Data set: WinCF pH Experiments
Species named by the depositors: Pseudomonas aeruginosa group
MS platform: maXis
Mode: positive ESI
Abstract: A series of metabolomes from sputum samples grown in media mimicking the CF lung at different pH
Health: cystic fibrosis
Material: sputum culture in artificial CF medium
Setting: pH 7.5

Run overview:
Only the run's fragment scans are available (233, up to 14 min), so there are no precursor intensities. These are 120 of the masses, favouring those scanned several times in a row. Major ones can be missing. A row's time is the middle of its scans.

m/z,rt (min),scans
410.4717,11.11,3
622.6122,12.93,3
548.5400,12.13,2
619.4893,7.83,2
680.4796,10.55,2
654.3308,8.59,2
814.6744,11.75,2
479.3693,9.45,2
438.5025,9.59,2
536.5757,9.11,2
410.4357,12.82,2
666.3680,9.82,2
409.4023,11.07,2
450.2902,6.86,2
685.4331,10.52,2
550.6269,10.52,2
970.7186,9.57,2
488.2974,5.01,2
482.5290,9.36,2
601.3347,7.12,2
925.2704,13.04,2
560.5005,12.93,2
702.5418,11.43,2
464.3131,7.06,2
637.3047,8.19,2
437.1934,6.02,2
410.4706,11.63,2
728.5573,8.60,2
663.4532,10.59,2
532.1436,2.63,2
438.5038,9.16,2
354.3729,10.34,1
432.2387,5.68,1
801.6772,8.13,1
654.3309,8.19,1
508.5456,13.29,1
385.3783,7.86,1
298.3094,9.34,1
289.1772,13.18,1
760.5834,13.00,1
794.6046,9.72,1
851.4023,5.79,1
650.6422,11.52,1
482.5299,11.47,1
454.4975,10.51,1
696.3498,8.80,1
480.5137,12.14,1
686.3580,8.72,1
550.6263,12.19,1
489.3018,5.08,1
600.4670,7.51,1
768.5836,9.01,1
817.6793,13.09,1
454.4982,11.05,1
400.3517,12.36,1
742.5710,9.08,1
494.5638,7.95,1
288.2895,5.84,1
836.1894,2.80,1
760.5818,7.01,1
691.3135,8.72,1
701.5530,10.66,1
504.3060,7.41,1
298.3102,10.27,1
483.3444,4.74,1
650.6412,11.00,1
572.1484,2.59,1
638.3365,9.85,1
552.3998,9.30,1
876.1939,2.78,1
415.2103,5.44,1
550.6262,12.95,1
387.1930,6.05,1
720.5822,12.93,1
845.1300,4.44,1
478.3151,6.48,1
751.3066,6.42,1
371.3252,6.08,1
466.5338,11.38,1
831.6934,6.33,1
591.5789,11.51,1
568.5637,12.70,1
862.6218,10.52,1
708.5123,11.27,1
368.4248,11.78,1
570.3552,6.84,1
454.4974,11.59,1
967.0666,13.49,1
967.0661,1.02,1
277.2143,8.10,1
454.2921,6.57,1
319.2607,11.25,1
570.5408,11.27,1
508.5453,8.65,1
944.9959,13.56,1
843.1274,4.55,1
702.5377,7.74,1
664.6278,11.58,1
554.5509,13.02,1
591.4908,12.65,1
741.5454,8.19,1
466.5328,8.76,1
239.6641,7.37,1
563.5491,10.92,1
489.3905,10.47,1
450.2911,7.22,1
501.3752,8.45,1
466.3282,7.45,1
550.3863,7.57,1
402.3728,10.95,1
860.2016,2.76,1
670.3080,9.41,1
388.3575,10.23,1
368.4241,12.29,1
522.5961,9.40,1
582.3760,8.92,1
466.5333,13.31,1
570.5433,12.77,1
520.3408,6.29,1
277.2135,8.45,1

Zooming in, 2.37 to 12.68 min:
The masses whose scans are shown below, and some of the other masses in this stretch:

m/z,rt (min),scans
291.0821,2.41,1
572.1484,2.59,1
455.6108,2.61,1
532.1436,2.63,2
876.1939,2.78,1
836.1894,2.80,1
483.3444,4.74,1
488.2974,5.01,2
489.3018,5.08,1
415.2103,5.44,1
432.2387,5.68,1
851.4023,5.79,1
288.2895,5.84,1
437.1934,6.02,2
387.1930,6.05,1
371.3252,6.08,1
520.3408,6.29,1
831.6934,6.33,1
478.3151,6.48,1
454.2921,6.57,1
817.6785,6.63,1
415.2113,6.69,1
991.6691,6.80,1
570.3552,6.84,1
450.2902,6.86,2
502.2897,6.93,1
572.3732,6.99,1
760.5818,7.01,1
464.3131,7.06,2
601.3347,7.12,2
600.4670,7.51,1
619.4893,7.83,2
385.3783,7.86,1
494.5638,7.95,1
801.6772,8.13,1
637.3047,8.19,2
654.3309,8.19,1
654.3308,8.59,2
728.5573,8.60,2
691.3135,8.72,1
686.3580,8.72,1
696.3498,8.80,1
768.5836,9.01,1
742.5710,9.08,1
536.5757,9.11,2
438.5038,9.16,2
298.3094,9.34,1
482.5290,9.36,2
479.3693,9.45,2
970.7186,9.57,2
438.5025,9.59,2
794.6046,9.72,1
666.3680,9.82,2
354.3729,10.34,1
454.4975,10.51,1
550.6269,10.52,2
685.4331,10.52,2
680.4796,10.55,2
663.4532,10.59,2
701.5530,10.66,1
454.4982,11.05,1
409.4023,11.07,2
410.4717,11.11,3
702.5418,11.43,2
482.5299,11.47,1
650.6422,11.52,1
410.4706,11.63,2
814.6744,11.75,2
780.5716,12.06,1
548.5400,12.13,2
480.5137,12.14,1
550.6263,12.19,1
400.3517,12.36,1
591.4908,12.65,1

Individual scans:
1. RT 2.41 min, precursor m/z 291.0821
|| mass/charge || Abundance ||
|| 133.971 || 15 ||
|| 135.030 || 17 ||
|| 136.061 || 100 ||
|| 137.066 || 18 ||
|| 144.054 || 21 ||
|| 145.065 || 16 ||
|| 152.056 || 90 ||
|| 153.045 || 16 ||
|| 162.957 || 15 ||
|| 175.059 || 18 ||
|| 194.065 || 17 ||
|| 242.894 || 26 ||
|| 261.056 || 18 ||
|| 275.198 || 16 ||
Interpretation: Formula candidates: C10H15N2O8+ 0.22.

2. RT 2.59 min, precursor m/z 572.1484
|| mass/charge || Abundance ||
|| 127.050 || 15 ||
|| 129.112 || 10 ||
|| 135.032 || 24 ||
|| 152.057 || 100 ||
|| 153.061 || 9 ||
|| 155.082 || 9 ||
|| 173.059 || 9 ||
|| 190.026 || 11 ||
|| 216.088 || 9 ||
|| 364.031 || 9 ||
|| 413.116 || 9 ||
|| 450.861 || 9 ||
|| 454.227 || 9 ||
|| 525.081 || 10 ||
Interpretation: Ion formula probably C20H27N7O11P+.
Structure candidates for C20H26N7O11P [M+H]+, most likely first:
  Cc1cn(C2CC(OP(=O)(O)OCC3OC(n4cnc5c(=O)[nH]c(N)nc54)CC3O)C(CO)O2)c(=O)[nH]c1=O: 37%
  Cc1cn(C2CC(CO)C(OP(=O)(O)OCC3OC(n4cnc5c(=O)[nH]c(N)nc54)CC3O)O2)c(=O)[nH]c1=O: 3%
  other: 60%
Peak formulas, by exact mass:
  155.082 = C7H11N2O2+
  152.057 = C5H6N5O+
  129.112 = C5H13N4+
  127.050 = C5H7N2O2+

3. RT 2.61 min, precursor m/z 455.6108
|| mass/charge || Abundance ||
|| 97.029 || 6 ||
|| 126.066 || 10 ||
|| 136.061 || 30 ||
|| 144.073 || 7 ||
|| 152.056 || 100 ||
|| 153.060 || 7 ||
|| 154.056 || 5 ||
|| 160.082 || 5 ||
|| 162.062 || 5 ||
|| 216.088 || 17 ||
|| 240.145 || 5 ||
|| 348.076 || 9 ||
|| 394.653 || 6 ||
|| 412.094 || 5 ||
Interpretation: Small ions: 126.066 C5H8N3O+, 97.029 C5H5O2+.

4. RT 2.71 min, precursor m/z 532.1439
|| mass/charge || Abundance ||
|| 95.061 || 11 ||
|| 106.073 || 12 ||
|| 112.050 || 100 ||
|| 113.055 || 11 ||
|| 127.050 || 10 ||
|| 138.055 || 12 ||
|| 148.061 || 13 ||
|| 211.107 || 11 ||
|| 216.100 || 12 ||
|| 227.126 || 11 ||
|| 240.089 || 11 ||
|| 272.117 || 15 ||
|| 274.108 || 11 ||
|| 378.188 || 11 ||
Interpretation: C19H27N5O11P+; most likely C19H26N5O11P as [M+H]+. No structure assigned.
Structure candidates for C19H26N5O11P [M+H]+, most likely first:
  Cc1cn(C2CC(OP(=O)(O)OCC3OC(n4ccc(N)nc4=O)CC3O)C(CO)O2)c(=O)[nH]c1=O: 38%
  Cc1cn(C2CC(O)C(COP(=O)(O)OC3CC(n4ccc(N)nc4=O)OC3CO)O2)c(=O)[nH]c1=O: 15%
  Cc1cn(C2CC(OP(=O)(O)OC3CC(n4ccc(N)nc4=O)OC3CO)C(CO)O2)c(=O)[nH]c1=O: 5%
  other: 42%
Peak formulas, by exact mass:
  378.188 = C18H26N4O5+•
  211.107 = C10H15N2O3+
  138.055 = C7H8NO2+
  127.050 = C5H7N2O2+
  112.050 = C4H6N3O+

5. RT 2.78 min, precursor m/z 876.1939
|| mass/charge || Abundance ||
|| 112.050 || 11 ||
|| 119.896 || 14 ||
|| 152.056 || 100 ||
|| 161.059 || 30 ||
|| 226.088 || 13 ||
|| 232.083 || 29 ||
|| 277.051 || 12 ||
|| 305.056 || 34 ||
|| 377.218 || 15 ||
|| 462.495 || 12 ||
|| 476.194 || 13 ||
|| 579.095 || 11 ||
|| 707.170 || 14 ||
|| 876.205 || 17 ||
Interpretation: Small ions: 112.050 C4H6N3O+.

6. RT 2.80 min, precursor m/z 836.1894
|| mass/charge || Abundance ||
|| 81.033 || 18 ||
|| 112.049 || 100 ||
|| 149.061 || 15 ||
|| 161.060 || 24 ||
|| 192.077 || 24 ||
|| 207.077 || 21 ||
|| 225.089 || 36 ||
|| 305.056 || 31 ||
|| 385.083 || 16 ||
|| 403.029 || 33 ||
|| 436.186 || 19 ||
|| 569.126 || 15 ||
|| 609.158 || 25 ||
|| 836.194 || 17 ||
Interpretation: Ion formula probably C29H40N7O18P2+.
Structure candidates for C29H39N7O18P2 [M+H]+, most likely first:
  Cc1cn(C2CC(OP(=O)(O)OCC3OC(n4cc(C)c(=O)[nH]c4=O)CC3OP(=O)(O)OCC3OC(n4ccc(N)nc4=O)CC3O)C(CO)O2)c(=O)[nH]c1=O: 29%
  Cc1cn(C2CC(O)C(COP(=O)(O)OC3CC(n4ccc(N)nc4=O)OC3COP(=O)(O)OC3CC(n4cc(C)c(=O)[nH]c4=O)OC3CO)O2)c(=O)[nH]c1=O: 21%
  Cc1cn(C2CC(O)C(COP(=O)(O)OC3CC(n4ccc(NP(=O)(O)OC5CC(n6cc(C)c(=O)[nH]c6=O)OC5CO)nc4=O)OC3CO)O2)c(=O)[nH]c1=O: 6%
  other: 44%
Peak formulas, by exact mass:
  836.194 = C29H40N7O18P2+ (precursor)
  81.033 = C5H5O+

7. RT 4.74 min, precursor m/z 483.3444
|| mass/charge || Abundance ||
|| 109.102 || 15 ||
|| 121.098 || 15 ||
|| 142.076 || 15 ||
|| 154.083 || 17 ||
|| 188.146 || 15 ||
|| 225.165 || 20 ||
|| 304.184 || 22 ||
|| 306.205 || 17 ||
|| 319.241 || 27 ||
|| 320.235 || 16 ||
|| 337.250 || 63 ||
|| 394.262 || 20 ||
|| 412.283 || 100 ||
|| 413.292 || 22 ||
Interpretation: Tentatively glycocholic acid, CC(CCC(=O)NCC(=O)O)C1CCC2C3C(O)CC4CC(O)CCC4(C)C3CC(O)C12C or a related isomer (C26H43NO6, [M+NH4]+).

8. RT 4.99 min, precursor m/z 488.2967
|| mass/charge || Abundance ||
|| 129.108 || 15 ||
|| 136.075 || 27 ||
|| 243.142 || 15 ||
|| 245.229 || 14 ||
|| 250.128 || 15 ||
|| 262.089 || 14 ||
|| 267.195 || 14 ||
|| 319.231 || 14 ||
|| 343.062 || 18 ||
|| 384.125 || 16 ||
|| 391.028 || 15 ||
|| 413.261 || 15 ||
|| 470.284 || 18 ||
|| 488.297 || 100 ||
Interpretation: Ion formula probably C26H43NNaO6+. A better scan would help confirm this.

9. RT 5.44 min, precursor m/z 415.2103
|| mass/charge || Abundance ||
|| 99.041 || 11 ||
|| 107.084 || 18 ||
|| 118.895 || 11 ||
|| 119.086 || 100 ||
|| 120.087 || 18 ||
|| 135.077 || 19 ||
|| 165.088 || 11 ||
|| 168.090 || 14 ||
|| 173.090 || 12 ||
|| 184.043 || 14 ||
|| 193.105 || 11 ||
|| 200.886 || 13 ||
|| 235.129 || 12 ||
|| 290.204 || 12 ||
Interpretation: Ion formula probably C24H31O6+. Much of the strong signal is not assigned to this ion.

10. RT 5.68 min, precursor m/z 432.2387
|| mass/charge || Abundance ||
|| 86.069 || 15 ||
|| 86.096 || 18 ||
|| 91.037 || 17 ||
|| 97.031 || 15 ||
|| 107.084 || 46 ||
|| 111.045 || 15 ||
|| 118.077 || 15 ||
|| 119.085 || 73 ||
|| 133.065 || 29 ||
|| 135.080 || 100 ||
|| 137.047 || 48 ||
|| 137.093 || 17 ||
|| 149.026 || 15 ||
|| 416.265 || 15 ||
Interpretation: Ion formula probably C24H34NO6+.

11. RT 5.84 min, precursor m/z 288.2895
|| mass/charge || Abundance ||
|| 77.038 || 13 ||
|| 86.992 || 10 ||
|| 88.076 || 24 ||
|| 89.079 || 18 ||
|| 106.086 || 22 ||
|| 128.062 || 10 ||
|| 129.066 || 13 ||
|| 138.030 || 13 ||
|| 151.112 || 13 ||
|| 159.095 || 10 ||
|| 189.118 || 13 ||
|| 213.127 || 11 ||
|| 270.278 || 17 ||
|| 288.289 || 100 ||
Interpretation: Ion formula probably C17H38NO2+.

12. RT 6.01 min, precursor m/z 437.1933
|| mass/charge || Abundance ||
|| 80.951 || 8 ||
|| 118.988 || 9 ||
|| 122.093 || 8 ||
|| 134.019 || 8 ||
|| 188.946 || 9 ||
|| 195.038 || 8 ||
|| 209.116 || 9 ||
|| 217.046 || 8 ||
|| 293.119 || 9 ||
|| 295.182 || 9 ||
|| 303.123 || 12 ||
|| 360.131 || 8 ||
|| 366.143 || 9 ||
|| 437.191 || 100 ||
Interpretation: Ion formula probably C24H30NaO6+. A better scan would help confirm this.

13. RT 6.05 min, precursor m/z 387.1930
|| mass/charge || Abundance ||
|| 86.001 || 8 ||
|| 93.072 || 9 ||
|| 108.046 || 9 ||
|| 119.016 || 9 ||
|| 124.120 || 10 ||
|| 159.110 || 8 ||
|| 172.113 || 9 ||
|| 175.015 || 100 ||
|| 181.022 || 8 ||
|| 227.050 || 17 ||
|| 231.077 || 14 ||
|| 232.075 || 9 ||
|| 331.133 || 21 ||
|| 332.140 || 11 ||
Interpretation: C21H27N2O5+; most likely C21H26N2O5 as [M+H]+. No structure assigned. A better scan would help confirm this.
Peak formulas, by exact mass:
  231.077 = C12H11N2O3+

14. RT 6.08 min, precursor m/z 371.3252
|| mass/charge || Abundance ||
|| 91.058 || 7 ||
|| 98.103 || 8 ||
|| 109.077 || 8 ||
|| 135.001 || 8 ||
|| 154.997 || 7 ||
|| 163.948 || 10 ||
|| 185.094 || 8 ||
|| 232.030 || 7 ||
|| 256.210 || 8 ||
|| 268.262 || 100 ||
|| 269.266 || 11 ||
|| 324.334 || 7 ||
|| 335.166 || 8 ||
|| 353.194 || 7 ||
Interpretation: Ion formula probably C21H43N2O3+.
Peak formulas, by exact mass:
  268.262 = C17H34NO+

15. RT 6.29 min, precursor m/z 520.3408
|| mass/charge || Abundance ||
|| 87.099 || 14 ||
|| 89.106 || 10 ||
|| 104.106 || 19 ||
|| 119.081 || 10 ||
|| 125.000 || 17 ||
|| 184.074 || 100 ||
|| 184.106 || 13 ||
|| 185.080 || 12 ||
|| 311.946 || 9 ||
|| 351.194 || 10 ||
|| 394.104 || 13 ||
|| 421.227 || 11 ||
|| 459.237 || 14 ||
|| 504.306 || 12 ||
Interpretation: Probably LPC 18:2, C26H50NO7P, as [M+H]+.
Peak formulas, by exact mass:
  504.306 = C25H47NO7P+
  351.194 = C16H32O6P+
  125.000 = C2H6O4P+
  104.106 = C5H14NO+

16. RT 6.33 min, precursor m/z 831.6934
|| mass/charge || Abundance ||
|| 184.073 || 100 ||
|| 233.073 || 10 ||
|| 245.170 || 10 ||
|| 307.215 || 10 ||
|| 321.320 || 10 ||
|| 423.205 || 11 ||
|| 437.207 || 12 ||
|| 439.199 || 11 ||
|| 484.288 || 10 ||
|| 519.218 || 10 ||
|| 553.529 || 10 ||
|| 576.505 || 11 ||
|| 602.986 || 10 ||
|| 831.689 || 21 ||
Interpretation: A weak lead: SM 42:0;O4, C47H97N2O8P, [M+H-H2O]+.
Peak formulas, by exact mass:
  831.689 = C47H96N2O7P+ (precursor)
  553.529 = C34H69N2O3+

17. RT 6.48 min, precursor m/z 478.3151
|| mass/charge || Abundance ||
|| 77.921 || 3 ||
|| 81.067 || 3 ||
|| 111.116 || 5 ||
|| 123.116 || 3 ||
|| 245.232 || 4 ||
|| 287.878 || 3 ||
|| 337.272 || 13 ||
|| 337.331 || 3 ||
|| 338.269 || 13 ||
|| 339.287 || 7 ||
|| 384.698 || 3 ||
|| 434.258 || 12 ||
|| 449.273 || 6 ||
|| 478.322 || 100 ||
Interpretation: Small ions: 123.116 C9H15+, 111.116 C8H15+.

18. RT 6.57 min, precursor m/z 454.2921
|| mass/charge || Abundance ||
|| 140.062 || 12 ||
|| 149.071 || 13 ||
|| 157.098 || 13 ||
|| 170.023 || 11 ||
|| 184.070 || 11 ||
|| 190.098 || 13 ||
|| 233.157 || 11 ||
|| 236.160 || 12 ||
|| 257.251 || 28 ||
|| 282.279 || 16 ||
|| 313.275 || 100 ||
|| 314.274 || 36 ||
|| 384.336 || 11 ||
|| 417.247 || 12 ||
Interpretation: Ion formula probably C21H45NO7P+.
Peak formulas, by exact mass:
  313.275 = C19H37O3+
  282.279 = C18H36NO+
  190.098 = C12H14O2+•

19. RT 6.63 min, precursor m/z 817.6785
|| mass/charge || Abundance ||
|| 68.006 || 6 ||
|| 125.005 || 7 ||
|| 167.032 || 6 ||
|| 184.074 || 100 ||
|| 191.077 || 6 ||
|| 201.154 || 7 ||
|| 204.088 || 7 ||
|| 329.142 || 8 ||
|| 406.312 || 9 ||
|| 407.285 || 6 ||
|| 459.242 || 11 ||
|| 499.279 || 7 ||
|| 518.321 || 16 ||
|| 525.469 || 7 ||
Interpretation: A weak lead: PC O-38:2, C46H90NO7P, [M+NH4]+.
Peak formulas, by exact mass:
  406.312 = C28H40NO+

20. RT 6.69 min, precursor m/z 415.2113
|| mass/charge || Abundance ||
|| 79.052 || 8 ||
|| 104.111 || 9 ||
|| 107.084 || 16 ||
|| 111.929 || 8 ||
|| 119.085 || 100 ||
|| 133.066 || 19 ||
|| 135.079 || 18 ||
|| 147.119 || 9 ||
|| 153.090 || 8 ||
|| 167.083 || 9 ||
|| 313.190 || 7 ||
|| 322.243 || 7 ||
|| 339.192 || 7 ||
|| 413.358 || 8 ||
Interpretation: Composition C24H31O6+; not identified further. A better scan would help confirm this.
Peak formulas, by exact mass:
  153.090 = C9H13O2+
  119.085 = C9H11+

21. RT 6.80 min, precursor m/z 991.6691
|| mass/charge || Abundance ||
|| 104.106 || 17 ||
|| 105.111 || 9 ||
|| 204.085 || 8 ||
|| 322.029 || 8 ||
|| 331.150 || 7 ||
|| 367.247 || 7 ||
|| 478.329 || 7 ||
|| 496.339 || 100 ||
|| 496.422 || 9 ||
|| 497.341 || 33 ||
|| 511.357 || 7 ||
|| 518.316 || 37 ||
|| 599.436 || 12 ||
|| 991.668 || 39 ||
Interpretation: Ion formula probably C48H101N2O14P2+. Another ion of the same compound would help confirm this.
Peak formulas, by exact mass:
  991.668 = C48H101N2O14P2+ (precursor)
  367.247 = C21H35O5+
  204.085 = C8H14NO5+
  104.106 = C5H14NO+

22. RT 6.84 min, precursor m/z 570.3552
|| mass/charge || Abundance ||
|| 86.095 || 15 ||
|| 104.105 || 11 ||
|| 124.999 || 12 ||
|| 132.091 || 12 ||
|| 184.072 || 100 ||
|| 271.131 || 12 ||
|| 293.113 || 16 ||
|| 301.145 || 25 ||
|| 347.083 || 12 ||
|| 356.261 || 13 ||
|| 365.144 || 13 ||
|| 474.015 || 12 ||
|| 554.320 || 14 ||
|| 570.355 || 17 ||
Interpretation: A weak lead: LPC 22:5, C30H52NO7P, [M+H]+.
Peak formulas, by exact mass:
  570.355 = C30H53NO7P+ (precursor)
  554.320 = C29H49NO7P+
  301.145 = C18H21O4+
  293.113 = C12H22O6P+
  124.999 = C2H6O4P+

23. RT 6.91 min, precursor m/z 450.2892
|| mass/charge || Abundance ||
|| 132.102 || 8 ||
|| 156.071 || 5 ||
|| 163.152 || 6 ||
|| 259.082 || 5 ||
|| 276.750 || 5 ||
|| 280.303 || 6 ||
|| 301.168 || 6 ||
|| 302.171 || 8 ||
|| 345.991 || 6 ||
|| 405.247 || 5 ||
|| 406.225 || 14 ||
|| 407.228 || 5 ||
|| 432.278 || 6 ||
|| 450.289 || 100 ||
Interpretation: Neutral losses: H2O to 432.278.

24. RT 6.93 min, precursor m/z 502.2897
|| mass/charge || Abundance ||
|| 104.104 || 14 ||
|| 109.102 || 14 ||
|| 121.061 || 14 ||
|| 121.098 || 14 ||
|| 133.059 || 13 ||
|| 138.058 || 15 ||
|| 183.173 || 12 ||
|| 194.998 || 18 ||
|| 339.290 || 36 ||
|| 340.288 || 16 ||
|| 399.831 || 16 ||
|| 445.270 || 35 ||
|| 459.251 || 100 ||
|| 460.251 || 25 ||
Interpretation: Probably LPE 18:1, C23H46NO7P, as [M+Na]+.
Peak formulas, by exact mass:
  459.251 = C21H41NaO7P+
  339.290 = C21H39O3+
  183.173 = C12H23O+
  109.102 = C8H13+

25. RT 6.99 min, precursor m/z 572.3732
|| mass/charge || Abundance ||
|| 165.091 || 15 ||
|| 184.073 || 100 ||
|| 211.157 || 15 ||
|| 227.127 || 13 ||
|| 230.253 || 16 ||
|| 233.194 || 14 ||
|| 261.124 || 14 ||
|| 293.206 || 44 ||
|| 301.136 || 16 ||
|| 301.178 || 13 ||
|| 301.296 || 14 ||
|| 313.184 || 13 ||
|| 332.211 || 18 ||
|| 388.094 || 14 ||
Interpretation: A weak lead: LPC 22:4, C30H54NO7P, [M+H]+. A better scan would help confirm this.
Peak formulas, by exact mass:
  313.184 = C23H23N+•
  261.124 = C12H22O4P+
  227.127 = C12H19O4+
  165.091 = C10H13O2+

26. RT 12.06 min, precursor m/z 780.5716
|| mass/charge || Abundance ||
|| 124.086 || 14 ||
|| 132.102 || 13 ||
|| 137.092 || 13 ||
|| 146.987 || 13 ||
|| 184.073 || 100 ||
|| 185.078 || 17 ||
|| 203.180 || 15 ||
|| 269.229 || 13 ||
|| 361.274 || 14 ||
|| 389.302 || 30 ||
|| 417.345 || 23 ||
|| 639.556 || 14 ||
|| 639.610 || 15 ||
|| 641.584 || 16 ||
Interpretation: Small ions: 132.102 C6H14NO2+, 124.086 C6H10N3+.

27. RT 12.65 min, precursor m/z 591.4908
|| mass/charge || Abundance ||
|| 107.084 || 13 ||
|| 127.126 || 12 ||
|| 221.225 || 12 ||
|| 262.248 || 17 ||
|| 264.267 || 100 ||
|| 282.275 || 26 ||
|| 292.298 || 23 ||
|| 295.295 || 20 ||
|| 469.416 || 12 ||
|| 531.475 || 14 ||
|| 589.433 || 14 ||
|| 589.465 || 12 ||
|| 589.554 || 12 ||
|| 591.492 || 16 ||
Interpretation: Unassigned.

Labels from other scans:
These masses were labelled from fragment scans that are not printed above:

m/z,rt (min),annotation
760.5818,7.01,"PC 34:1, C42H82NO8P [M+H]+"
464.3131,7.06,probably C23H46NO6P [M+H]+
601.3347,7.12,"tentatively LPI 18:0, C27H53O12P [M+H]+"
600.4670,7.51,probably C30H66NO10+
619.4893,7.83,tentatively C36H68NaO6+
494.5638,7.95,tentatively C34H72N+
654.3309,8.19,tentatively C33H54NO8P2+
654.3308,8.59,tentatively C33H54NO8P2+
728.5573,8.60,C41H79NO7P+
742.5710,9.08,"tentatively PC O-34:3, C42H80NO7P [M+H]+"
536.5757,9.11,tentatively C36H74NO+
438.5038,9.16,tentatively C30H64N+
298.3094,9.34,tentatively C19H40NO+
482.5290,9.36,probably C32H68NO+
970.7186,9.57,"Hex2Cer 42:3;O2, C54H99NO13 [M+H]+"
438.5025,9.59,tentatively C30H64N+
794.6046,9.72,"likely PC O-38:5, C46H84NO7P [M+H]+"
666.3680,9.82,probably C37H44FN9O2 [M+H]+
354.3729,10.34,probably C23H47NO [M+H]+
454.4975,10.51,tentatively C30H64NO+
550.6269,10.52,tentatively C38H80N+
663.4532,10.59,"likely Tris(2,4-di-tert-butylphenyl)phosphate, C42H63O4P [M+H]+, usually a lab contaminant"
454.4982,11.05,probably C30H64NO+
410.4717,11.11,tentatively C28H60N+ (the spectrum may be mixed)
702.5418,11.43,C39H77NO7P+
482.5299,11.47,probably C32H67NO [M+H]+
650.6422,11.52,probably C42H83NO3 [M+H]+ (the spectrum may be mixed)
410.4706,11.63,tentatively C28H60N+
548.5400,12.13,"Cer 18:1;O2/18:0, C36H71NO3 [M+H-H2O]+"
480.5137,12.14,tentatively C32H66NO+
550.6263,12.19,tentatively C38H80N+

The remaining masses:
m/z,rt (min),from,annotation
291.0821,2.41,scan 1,no label
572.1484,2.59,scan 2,tentatively C20H27N7O11P+
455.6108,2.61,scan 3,no label
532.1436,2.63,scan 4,probably C19H26N5O11P [M+H]+
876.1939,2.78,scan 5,no label
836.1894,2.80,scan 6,tentatively C29H40N7O18P2+
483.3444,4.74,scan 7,"tentatively glycocholic acid or an isomer, C26H43NO6 [M+NH4]+"
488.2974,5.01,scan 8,tentatively C26H43NNaO6+
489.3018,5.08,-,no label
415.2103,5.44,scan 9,tentatively C24H31O6+ (the spectrum may be mixed)
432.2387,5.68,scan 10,tentatively C24H34NO6+
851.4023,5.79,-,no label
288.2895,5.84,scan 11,tentatively C17H38NO2+
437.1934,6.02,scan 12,tentatively C24H30NaO6+
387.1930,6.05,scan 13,probably C21H26N2O5 [M+H]+
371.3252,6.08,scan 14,tentatively C21H43N2O3+
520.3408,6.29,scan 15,"likely LPC 18:2, C26H50NO7P [M+H]+"
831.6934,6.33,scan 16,"tentatively SM 42:0;O4, C47H97N2O8P [M+H-H2O]+"
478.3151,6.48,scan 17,no label
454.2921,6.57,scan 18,tentatively C21H45NO7P+
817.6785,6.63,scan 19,"tentatively PC O-38:2, C46H90NO7P [M+NH4]+"
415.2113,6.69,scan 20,probably C24H31O6+
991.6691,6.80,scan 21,tentatively C48H101N2O14P2+
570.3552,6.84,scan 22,"tentatively LPC 22:5, C30H52NO7P [M+H]+"
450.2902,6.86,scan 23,no label
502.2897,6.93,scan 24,"likely LPE 18:1, C23H46NO7P [M+Na]+"
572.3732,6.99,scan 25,"tentatively LPC 22:4, C30H54NO7P [M+H]+"
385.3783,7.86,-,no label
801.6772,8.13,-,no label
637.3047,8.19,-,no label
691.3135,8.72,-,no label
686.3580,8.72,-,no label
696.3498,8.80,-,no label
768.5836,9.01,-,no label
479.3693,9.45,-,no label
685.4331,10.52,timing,"probably [M+Na]+ of the molecule that gives 663.4532 (likely Tris(2,4-di-tert-butylphenyl)phosphate), usually a lab contaminant"
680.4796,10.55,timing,"probably [M+NH4]+ of the molecule that gives 663.4532 (likely Tris(2,4-di-tert-butylphenyl)phosphate), usually a lab contaminant"
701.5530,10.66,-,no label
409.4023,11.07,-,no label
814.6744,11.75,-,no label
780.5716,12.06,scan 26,no label
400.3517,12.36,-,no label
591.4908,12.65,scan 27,no label

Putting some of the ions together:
- At 10.59 min, 3 masses probably come from one molecule, likely Tris(2,4-di-tert-butylphenyl)phosphate (C42H63O4P), usually a lab contaminant: 663.4532 [M+H]+, 685.4331 [M+Na]+ and 680.4796 [M+NH4]+.